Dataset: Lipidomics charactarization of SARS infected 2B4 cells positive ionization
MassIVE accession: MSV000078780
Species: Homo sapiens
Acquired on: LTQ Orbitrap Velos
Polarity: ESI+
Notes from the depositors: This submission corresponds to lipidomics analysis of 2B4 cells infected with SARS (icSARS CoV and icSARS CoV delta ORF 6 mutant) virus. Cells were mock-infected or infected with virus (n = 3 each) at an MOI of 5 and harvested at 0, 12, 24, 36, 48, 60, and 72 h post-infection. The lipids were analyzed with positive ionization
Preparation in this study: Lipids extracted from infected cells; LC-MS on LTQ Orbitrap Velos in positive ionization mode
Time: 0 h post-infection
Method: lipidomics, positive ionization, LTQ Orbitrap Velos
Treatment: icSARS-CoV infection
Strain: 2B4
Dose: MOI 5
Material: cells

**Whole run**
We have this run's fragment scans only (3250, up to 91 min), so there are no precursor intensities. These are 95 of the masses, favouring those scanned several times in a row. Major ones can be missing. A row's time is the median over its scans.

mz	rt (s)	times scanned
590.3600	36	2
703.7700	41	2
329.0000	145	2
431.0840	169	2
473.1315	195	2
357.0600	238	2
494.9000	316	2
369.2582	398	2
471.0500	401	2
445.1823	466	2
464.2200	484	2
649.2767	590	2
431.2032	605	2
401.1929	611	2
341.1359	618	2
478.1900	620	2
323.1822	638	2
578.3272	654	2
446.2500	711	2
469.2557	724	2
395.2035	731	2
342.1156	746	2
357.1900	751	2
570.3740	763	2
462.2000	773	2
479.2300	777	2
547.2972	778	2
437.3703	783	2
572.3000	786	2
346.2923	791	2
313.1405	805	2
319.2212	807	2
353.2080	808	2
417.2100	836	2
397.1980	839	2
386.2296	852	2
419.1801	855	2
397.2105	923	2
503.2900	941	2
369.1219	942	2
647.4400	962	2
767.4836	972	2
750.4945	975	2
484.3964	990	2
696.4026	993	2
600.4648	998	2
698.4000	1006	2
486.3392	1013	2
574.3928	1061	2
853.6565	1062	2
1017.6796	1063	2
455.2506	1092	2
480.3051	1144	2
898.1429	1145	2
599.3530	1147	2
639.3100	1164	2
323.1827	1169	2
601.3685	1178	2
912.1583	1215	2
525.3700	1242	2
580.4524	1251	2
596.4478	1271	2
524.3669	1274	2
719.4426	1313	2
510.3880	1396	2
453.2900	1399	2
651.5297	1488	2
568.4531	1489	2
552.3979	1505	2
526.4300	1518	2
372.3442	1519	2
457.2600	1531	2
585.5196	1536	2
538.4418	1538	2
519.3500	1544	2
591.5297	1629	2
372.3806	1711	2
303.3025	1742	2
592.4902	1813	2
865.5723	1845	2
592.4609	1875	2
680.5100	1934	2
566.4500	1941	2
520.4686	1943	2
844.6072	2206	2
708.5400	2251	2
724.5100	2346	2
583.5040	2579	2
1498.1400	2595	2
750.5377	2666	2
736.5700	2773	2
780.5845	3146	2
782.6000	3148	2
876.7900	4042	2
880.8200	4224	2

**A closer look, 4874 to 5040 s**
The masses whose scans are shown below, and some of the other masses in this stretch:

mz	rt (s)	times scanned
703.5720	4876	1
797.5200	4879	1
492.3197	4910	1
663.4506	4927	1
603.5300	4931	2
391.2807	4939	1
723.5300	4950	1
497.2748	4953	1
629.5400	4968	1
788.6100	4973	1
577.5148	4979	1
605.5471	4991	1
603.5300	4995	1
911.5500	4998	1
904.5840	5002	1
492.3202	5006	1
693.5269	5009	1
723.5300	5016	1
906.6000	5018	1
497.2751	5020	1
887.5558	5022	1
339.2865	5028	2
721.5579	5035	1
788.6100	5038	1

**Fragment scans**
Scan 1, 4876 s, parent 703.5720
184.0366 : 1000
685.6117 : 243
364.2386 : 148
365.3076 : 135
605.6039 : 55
Ranked ion formulas (unconfirmed): C39H80N2O6P+, score 0.11.

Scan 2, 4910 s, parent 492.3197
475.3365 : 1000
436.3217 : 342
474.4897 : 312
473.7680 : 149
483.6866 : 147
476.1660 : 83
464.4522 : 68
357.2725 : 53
Best ion formula, uncertain: C28H47NO4P+. Another ion of the same compound would help confirm this. Some main peaks are unassigned, so the spectrum may be mixed.

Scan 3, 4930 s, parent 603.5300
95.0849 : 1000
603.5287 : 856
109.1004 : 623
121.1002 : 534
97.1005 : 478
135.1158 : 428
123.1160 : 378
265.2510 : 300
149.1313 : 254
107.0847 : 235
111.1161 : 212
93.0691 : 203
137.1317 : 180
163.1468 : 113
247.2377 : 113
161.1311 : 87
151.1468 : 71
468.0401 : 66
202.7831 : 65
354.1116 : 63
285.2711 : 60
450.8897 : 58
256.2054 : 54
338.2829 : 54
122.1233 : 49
C39H71O4+; most likely C39H72O5 as [M+H-H2O]+. No structure assigned. Class: Glycerolipids.
Peaks:
  603.5287: precursor
  265.2510: C18H33O+
  163.1468: C12H19+
  161.1311: C12H17+
  151.1468: C11H19+
  149.1313: C11H17+
  137.1317: C10H17+
  135.1158: C10H15+
  123.1160: C9H15+
  121.1002: C9H13+
  111.1161: C8H15+
  109.1004: C8H13+
  107.0847: C8H11+
  97.1005: C7H13+
  95.0849: C7H11+
  93.0691: C7H9+

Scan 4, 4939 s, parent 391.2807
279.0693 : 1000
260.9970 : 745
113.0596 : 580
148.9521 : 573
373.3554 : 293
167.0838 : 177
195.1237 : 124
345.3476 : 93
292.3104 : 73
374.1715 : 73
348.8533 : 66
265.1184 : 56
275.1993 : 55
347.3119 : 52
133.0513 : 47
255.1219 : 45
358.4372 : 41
Best ion formula, uncertain: C24H39O4+. A better scan would help confirm this. Some main peaks are unassigned, so the spectrum may be mixed.

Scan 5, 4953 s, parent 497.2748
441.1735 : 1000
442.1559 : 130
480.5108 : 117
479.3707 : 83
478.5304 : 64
The ion is C28H43NaO4P+. Another ion of the same compound would help confirm this. Some main peaks are unassigned, so the spectrum may be mixed.

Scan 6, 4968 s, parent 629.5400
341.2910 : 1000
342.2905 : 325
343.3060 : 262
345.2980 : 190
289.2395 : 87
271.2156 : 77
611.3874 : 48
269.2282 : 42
Ranked ion formulas (unconfirmed): C36H73N2O6+, score 0.11.

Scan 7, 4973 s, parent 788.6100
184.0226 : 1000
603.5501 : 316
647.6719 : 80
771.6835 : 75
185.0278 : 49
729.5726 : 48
Tentatively the lipid PC 36:1 (C44H86NO8P, [M+H]+).
Peaks:
  729.5726: C42H82O7P+
  184.0226: C7H6NO5+

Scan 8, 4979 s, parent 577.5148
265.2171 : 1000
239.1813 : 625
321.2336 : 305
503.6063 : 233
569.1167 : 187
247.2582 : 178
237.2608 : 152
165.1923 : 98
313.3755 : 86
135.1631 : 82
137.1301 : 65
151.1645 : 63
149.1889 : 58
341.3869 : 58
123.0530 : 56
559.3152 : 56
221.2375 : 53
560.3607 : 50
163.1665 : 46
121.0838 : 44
Best ion formula, uncertain: C37H69O4+. A better scan would help confirm this.

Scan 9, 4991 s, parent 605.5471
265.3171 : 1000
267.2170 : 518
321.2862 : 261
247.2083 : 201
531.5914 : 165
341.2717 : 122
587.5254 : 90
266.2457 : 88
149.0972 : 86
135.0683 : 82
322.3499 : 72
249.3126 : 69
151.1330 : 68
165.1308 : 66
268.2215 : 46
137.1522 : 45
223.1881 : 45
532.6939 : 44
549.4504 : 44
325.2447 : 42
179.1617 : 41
Best ion formula, uncertain: C39H73O4+. A better scan would help confirm this.

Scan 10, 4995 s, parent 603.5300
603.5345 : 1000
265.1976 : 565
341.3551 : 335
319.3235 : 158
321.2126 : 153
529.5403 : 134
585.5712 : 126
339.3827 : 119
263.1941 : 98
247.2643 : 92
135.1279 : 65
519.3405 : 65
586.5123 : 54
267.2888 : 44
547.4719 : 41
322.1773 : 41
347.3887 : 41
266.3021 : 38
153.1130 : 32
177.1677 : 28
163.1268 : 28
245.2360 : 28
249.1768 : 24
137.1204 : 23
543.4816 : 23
Best ion formula, uncertain: C39H71O4+.

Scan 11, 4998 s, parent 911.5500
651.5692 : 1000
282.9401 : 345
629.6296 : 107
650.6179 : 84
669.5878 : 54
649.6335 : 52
Tentatively the lipid PI 38:3 (C47H85O13P, [M+Na]+). A better scan would help confirm this.
Peaks:
  651.5692: C44H75O3+

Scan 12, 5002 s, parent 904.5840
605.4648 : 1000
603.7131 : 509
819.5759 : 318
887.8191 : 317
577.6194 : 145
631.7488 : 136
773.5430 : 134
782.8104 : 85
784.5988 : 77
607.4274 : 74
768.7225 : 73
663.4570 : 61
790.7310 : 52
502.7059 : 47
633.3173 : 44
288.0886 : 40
Tentatively the lipid PI 38:4 (C47H83O13P, [M+NH4]+).

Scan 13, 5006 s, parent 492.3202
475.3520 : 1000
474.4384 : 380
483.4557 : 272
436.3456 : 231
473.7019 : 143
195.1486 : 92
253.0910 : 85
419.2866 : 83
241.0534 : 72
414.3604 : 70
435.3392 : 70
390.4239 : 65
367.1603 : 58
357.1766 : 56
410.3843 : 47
Best ion formula, uncertain: C28H47NO4P+. Another ion of the same compound would help confirm this. Some main peaks are unassigned, so the spectrum may be mixed.

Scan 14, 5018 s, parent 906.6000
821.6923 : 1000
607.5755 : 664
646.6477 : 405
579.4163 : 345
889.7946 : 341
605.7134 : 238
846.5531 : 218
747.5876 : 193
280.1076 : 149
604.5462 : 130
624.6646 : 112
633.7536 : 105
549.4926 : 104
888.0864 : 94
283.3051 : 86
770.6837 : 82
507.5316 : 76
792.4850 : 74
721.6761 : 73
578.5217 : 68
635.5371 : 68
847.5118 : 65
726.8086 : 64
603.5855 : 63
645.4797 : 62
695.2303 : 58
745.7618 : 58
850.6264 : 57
Best ion formula, uncertain: C47H89NO13P+. Another ion of the same compound would help confirm this.
Peaks:
  846.5531: C45H83O12P+•
  646.6477: C43H84NO2+
  645.4797: C36H70O7P+
  607.5755: C43H75O+
  604.5462: C35H74NO6+
  603.5855: C44H75+
  579.4163: C34H60O5P+
  578.5217: C33H73NO4P+
  280.1076: C14H19NO3P+

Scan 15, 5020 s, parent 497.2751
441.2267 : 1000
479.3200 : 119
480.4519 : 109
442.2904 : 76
Best ion formula, uncertain: C28H43NaO4P+. Another ion of the same compound would help confirm this. Some main peaks are unassigned, so the spectrum may be mixed.

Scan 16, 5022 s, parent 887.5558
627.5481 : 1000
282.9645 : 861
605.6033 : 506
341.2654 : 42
Best ion formula, uncertain: C45H85NaO13P+. A better scan would help confirm this.

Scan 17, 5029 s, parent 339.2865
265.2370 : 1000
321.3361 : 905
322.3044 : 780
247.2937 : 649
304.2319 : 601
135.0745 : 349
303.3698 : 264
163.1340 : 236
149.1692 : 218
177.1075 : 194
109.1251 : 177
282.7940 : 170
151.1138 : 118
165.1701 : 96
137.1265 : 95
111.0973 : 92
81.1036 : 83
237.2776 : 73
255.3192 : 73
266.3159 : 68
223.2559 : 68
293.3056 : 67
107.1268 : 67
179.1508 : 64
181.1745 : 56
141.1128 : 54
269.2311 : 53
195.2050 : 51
The ion is C21H39O3+. A better scan would help confirm this. Some main peaks are unassigned, so the spectrum may be mixed.

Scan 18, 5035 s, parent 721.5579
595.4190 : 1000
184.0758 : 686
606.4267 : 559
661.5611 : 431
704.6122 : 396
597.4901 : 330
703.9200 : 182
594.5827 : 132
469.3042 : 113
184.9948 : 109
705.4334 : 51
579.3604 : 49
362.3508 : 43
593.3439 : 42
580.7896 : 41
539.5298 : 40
Tentatively the lipid SM 37:4;O2 (C42H79N2O6P, [M+H-H2O]+). A better scan would help confirm this.
Peaks:
  606.4267: C35H61NO5P+
  595.4190: C33H60N2O5P+
  594.5827: C41H74N2+•
  469.3042: C26H46O5P+

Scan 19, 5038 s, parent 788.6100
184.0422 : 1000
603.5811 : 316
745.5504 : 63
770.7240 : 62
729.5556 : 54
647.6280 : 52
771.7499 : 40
Best ion formula, uncertain: C44H87NO8P+. A better scan would help confirm this.
Peaks:
  647.6280: C43H83O3+
  603.5811: C37H80O3P+

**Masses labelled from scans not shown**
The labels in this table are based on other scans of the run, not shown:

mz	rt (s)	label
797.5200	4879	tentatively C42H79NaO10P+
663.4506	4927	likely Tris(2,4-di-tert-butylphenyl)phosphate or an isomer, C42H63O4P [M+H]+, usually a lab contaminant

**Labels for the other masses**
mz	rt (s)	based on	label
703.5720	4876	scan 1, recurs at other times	unlabelled (perhaps background, or a peak's tail)
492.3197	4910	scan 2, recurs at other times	tentatively C28H47NO4P+ (the spectrum may be mixed) (perhaps background, or a peak's tail)
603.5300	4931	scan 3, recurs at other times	probably C39H72O5 [M+H-H2O]+ (perhaps background, or a peak's tail)
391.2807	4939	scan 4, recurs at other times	tentatively C24H39O4+ (the spectrum may be mixed) (perhaps background, or a peak's tail)
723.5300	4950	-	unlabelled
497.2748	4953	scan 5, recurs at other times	probably C28H43NaO4P+ (the spectrum may be mixed) (perhaps background, or a peak's tail)
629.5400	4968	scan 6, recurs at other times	unlabelled (perhaps background, or a peak's tail)
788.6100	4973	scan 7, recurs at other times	tentatively PC 36:1, C44H86NO8P [M+H]+ (perhaps background, or a peak's tail)
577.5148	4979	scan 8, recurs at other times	tentatively C37H69O4+ (perhaps background, or a peak's tail)
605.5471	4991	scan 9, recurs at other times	tentatively C39H73O4+ (perhaps background, or a peak's tail)
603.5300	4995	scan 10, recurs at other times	tentatively C39H71O4+ (perhaps background, or a peak's tail)
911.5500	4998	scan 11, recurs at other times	tentatively PI 38:3, C47H85O13P [M+Na]+ (perhaps background, or a peak's tail)
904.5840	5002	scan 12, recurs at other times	tentatively PI 38:4, C47H83O13P [M+NH4]+ (perhaps background, or a peak's tail)
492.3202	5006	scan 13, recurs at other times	tentatively C28H47NO4P+ (the spectrum may be mixed) (perhaps background, or a peak's tail)
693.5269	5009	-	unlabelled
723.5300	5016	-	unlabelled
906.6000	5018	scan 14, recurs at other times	tentatively C47H89NO13P+ (perhaps background, or a peak's tail)
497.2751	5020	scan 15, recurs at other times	tentatively C28H43NaO4P+ (the spectrum may be mixed) (perhaps background, or a peak's tail)
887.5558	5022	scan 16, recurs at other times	tentatively C45H85NaO13P+ (perhaps background, or a peak's tail)
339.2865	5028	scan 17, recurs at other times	probably C21H39O3+ (the spectrum may be mixed) (perhaps background, or a peak's tail)
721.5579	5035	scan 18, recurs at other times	tentatively SM 37:4;O2, C42H79N2O6P [M+H-H2O]+ (perhaps background, or a peak's tail)
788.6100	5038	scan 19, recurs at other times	tentatively C44H87NO8P+ (perhaps background, or a peak's tail)